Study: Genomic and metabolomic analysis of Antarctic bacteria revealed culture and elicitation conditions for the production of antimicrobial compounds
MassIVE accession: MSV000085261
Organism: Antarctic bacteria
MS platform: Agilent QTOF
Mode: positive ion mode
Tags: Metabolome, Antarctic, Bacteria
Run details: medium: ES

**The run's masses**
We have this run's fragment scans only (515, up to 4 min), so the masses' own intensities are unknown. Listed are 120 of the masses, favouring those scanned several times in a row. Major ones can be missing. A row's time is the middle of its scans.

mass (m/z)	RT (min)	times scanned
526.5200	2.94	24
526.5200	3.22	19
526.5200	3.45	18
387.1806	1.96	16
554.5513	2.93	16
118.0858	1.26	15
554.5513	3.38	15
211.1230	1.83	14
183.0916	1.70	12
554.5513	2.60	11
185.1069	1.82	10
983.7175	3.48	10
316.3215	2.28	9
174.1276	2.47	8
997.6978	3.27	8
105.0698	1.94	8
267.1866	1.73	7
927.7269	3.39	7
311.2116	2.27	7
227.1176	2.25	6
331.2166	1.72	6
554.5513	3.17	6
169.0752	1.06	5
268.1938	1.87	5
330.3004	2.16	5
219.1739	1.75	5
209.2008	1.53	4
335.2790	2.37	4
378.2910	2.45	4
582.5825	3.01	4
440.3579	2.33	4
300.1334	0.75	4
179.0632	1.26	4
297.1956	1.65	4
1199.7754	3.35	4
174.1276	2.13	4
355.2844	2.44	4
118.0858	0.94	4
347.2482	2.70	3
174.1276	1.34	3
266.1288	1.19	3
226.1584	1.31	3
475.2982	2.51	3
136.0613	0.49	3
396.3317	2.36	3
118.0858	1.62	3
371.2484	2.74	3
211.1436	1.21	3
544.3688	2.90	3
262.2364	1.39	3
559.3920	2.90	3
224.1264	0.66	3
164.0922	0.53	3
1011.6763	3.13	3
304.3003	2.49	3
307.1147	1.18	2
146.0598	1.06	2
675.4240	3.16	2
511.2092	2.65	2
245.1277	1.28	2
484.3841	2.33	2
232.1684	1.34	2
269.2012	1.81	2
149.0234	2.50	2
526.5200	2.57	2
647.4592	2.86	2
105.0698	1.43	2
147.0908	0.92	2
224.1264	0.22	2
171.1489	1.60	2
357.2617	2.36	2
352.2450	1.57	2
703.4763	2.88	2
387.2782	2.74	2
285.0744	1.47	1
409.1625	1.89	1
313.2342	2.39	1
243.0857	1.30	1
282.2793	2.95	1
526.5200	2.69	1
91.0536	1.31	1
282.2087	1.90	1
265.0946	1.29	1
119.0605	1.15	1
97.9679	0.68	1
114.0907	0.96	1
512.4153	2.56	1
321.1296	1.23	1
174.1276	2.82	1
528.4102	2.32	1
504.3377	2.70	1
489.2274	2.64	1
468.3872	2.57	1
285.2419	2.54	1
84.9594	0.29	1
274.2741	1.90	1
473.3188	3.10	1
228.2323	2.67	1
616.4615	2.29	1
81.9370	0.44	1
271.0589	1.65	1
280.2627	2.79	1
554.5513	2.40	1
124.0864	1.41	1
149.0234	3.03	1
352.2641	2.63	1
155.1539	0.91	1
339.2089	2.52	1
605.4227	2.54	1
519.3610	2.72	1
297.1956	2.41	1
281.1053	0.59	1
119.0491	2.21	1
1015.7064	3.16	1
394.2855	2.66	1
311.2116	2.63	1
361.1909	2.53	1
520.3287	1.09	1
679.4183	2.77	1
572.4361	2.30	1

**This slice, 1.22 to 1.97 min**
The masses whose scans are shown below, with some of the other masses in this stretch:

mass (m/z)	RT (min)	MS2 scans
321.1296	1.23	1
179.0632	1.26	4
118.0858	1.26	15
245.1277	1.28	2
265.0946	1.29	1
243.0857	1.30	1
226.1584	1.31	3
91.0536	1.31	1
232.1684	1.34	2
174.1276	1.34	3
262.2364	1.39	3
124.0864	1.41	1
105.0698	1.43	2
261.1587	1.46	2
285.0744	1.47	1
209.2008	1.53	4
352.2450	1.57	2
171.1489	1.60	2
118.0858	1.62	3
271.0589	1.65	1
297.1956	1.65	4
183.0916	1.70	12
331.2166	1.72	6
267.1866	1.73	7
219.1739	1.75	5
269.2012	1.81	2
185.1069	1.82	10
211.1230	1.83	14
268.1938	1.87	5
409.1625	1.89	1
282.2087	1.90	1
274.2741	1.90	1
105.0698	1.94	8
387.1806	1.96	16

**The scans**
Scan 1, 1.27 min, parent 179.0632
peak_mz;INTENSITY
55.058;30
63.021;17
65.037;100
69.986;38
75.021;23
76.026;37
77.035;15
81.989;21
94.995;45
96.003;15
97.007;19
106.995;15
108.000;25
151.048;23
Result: Tentatively N,N-dimethyl-1,3-benzothiazol-2-amine, CN(C)c1nc2ccccc2s1 (C9H10N2S, [M+H]+).
Annotated peaks:
94.995: C5H3S+ loss of C4H8N2
65.037: C5H5+ loss of C4H6N2S
63.021: C5H3+ loss of C4H8N2S
Structure candidates for C9H10N2S [M+H]+, most likely first:
0.56 N,N-dimethyl-1,3-benzothiazol-2-amine, CN(C)c1nc2ccccc2s1
0.44 something else

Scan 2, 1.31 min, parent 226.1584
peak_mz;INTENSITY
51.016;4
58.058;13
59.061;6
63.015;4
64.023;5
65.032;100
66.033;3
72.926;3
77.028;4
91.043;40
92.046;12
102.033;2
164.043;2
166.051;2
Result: Composition C16H20N+; not identified further. A better scan would help confirm this. Some main peaks are unassigned, so the spectrum may be mixed.

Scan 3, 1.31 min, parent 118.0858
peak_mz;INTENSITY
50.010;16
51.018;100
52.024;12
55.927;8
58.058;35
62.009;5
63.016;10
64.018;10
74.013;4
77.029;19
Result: Composition C5H12NO2+; not identified further. Some main peaks are unassigned, so the spectrum may be mixed.

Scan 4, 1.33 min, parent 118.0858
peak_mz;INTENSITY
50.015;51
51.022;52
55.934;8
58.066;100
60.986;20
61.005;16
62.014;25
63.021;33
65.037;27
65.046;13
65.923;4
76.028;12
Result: Best ion formula, uncertain: C5H12NO2+.
Annotated peaks:
65.037: C5H5+ loss of 2 H2O + NH3
58.066: C3H8N+ loss of C2H4O2
51.022: C4H3+

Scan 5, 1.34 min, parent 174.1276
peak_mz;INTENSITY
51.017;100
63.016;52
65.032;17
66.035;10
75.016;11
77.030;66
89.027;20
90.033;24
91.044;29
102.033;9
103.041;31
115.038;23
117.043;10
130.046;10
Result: Best ion formula, uncertain: C12H16N+. Some main peaks are unassigned, so the spectrum may be mixed.

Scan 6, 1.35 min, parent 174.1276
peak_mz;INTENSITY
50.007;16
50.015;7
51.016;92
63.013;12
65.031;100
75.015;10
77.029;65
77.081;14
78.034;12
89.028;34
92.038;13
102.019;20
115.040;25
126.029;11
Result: Best ion formula, uncertain: C12H16N+. Some main peaks are unassigned, so the spectrum may be mixed.

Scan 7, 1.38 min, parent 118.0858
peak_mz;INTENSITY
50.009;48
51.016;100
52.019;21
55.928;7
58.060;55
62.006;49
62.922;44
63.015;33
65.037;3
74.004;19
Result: Composition C5H12NO2+; not identified further. A better scan would help confirm this. Some main peaks are unassigned, so the spectrum may be mixed.

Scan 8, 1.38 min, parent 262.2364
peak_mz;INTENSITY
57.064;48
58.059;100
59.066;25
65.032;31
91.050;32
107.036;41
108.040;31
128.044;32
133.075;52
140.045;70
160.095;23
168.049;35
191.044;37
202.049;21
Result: Best ion formula, uncertain: C14H32NO3+. A better scan would help confirm this. Some main peaks are unassigned, so the spectrum may be mixed.

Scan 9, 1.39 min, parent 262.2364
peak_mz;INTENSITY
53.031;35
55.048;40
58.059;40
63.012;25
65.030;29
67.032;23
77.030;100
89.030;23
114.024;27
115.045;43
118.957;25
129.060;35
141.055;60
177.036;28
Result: Best ion formula, uncertain: C14H32NO3+. A better scan would help confirm this. Some main peaks are unassigned, so the spectrum may be mixed.

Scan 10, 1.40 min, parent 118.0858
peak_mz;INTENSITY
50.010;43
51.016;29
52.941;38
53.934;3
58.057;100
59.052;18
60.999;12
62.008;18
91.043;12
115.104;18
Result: Best ion formula, uncertain: C5H12NO2+. Some main peaks are unassigned, so the spectrum may be mixed.

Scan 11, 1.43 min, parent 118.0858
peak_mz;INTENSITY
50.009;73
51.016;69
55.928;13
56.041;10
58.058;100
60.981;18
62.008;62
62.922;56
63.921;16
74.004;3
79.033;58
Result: Best ion formula, uncertain: C5H12NO2+. Some main peaks are unassigned, so the spectrum may be mixed.

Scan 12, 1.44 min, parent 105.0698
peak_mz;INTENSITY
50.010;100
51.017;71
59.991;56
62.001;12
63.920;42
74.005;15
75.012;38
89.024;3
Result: Composition C8H9+; not identified further. A better scan would help confirm this. Some main peaks are unassigned, so the spectrum may be mixed.

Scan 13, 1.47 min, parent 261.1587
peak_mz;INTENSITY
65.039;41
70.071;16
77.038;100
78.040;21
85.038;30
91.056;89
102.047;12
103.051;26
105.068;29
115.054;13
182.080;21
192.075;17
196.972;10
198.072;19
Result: C15H21N2O2+; most likely C15H20N2O2 as [M+H]+. No structure assigned. A better scan would help confirm this.
Annotated peaks:
115.054: C9H7+ loss of C6H14N2O2
103.051: C3H7N2O2+ loss of C12H14
85.038: C3H5N2O+ loss of C12H16O
77.038: C6H5+ loss of C9H16N2O2
65.039: C5H5+ loss of C10H16N2O2

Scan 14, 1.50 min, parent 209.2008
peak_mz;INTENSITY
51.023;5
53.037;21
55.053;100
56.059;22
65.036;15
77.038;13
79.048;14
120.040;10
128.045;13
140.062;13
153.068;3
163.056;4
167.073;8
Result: Composition C13H25N2+; not identified further. A better scan would help confirm this.
Annotated peaks:
77.038: C6H5+
55.053: C4H7+ loss of C9H18N2
53.037: C4H5+ loss of C9H20N2
51.023: C4H3+ loss of C9H22N2

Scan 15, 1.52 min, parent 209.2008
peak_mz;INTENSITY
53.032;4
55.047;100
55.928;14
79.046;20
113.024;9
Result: Best ion formula, uncertain: C13H25N2+. A better scan would help confirm this. Some main peaks are unassigned, so the spectrum may be mixed.

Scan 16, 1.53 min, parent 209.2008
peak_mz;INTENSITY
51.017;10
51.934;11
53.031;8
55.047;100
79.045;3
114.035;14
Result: Best ion formula, uncertain: C13H25N2+. A better scan would help confirm this. Some main peaks are unassigned, so the spectrum may be mixed.

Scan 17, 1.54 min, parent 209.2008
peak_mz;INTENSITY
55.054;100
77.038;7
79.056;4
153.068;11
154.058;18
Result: C13H25N2+; most likely C13H24N2 as [M+H]+. No structure assigned.
Annotated peaks:
77.038: C6H5+
55.054: C4H7+ loss of C9H18N2

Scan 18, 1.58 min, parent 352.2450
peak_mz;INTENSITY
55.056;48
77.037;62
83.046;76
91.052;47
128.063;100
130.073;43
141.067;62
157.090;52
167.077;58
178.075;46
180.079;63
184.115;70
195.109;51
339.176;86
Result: No annotation.

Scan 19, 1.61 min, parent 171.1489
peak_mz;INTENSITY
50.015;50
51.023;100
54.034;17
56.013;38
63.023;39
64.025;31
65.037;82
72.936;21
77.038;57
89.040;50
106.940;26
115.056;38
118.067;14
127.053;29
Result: C9H19N2O+; most likely C9H18N2O as [M+H]+. No structure assigned. A better scan would help confirm this.
Annotated peaks:
77.038: C6H5+
65.037: C5H5+
63.023: C5H3+
56.013: C2H2NO+ loss of C7H17N
54.034: C3H4N+ loss of C6H15NO
51.023: C4H3+

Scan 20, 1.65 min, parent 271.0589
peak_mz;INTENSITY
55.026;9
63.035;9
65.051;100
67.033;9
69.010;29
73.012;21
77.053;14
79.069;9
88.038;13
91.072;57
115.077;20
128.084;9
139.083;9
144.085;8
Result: Composition C15H11O5+; not identified further. A better scan would help confirm this. Some main peaks are unassigned, so the spectrum may be mixed.

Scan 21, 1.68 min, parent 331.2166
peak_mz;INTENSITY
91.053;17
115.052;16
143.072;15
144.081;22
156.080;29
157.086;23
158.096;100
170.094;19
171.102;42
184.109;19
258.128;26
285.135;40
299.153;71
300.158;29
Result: Tentatively CN1C(=CC2=[N+](C)c3ccccc3C2(C)C)C(C)(C)c2ccccc21 (C23H27N2, [M]+).
Annotated peaks:
258.128: C19H16N+ loss of C4H11N
158.096: C11H12N+ loss of C12H15N
156.080: C11H10N+ loss of C12H17N
144.081: C10H10N+ loss of C13H17N
115.052: C9H7+
91.053: C7H7+
Structure candidates for C23H27N2 [M]+, most likely first:
0.60 CN1C(=CC2=[N+](C)c3ccccc3C2(C)C)C(C)(C)c2ccccc21
0.40 something else

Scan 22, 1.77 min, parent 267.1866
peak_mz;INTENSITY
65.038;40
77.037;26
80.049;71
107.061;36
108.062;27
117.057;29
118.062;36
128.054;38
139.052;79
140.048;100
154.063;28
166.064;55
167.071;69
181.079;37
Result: Composition C18H23N2+; not identified further. A better scan would help confirm this.
Annotated peaks:
166.064: C12H8N+ loss of C6H15N
154.063: C11H8N+ loss of C7H15N
140.048: C10H6N+ loss of C8H17N
139.052: C11H7+ loss of C7H16N2
107.061: C6H7N2+ loss of C12H16
80.049: C5H6N+ loss of C13H17N
77.037: C6H5+ loss of C12H18N2
65.038: C5H5+

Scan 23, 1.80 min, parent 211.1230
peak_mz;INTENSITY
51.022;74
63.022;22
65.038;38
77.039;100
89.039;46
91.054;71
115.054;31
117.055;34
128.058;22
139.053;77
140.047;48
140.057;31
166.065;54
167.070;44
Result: C14H15N2+; most likely C14H14N2 as [M+H]+. No structure assigned.
Annotated peaks:
166.065: C12H8N+ loss of C2H7N
140.047: C10H6N+ loss of C4H9N
139.053: C11H7+ loss of C3H8N2
115.054: C9H7+ loss of C5H8N2
91.054: C7H7+ loss of C7H8N2
89.039: C7H5+ loss of C7H10N2
77.039: C6H5+ loss of C8H10N2
65.038: C5H5+ loss of C9H10N2
63.022: C5H3+ loss of C9H12N2
51.022: C4H3+ loss of C10H12N2
Structure candidates for C14H14N2 [M+H]+, most likely first:
0.07 N,N-diphenylaziridin-1-amine, c1ccc(N(c2ccccc2)N2CC2)cc1
0.05 2-ethenyl-1,1-diphenylhydrazine, C=CNN(c1ccccc1)c1ccccc1
0.88 something else

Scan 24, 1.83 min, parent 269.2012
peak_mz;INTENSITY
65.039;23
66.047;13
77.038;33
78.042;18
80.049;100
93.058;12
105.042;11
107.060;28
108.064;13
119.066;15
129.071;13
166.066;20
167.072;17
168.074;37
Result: Likely 6PPD, CC(C)CC(C)Nc1ccc(Nc2ccccc2)cc1 (C18H24N2, [M+H]+). Likely class: Organonitrogen compounds.
Annotated peaks:
129.071: C10H9+ loss of C8H16N2
107.060: C6H7N2+ loss of C12H18
80.049: C5H6N+ loss of C13H19N
77.038: C6H5+ phenyl
65.039: C5H5+
Structure candidates for C18H24N2 [M+H]+, most likely first:
0.84 6PPD, CC(C)CC(C)Nc1ccc(Nc2ccccc2)cc1
0.04 4-N-hexan-2-yl-1-N-phenylbenzene-1,4-diamine, CCCCC(C)Nc1ccc(Nc2ccccc2)cc1
0.12 something else

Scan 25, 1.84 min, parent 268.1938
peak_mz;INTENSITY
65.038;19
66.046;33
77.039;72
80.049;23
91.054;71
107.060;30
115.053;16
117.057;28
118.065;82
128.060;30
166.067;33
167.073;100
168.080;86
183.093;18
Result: Small ions: 77.039 C6H5+.

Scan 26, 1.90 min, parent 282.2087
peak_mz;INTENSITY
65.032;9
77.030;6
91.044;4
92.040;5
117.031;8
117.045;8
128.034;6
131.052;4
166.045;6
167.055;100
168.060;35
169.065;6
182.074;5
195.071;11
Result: Likely siloxane background ion.

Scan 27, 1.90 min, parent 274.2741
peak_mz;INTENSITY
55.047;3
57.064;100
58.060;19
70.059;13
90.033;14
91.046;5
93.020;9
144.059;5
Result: Composition C16H36NO2+; not identified further. A better scan would help confirm this. Some main peaks are unassigned, so the spectrum may be mixed.

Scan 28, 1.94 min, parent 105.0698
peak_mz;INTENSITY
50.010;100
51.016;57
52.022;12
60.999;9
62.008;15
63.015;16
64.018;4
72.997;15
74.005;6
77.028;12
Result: Composition C8H9+; not identified further. Some main peaks are unassigned, so the spectrum may be mixed.

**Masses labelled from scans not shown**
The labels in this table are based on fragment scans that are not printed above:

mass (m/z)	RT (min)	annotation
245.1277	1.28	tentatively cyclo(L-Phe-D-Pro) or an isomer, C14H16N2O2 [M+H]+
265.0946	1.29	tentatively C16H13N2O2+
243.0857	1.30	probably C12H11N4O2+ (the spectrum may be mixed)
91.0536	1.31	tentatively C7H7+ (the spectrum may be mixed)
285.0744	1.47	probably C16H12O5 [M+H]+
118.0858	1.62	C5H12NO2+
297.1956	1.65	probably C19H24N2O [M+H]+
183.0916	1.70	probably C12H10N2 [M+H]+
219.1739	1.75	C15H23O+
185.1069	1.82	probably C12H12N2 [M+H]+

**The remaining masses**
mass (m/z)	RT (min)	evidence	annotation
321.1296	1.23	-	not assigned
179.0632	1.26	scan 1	tentatively N,N-dimethyl-1,3-benzothiazol-2-amine, C9H10N2S [M+H]+, usually a lab contaminant
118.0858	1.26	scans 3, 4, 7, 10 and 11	probably C5H12NO2+ (the spectrum may be mixed)
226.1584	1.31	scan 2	probably C16H20N+ (the spectrum may be mixed)
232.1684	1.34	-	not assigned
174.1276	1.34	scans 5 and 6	tentatively C12H16N+ (the spectrum may be mixed)
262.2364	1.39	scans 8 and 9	tentatively C14H32NO3+ (the spectrum may be mixed)
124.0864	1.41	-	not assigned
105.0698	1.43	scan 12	probably C8H9+ (the spectrum may be mixed)
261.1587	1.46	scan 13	probably C15H20N2O2 [M+H]+
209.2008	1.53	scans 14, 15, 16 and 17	probably C13H24N2 [M+H]+
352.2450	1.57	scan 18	not assigned
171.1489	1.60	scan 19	probably C9H18N2O [M+H]+
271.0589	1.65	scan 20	probably C15H11O5+ (the spectrum may be mixed)
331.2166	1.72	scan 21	tentatively CN1C(=CC2=[N+](C)c3ccccc3C2(C)C)C(C)(C)c2ccccc21, C23H27N2 [M]+, usually a lab contaminant
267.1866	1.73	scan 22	probably C18H23N2+
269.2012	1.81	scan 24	likely 6PPD, C18H24N2 [M+H]+, usually a lab contaminant
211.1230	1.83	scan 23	probably C14H14N2 [M+H]+
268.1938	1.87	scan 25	not assigned
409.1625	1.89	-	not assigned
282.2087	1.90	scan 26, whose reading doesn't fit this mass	not assigned
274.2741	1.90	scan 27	probably C16H36NO2+ (the spectrum may be mixed)
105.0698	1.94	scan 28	probably C8H9+ (the spectrum may be mixed)
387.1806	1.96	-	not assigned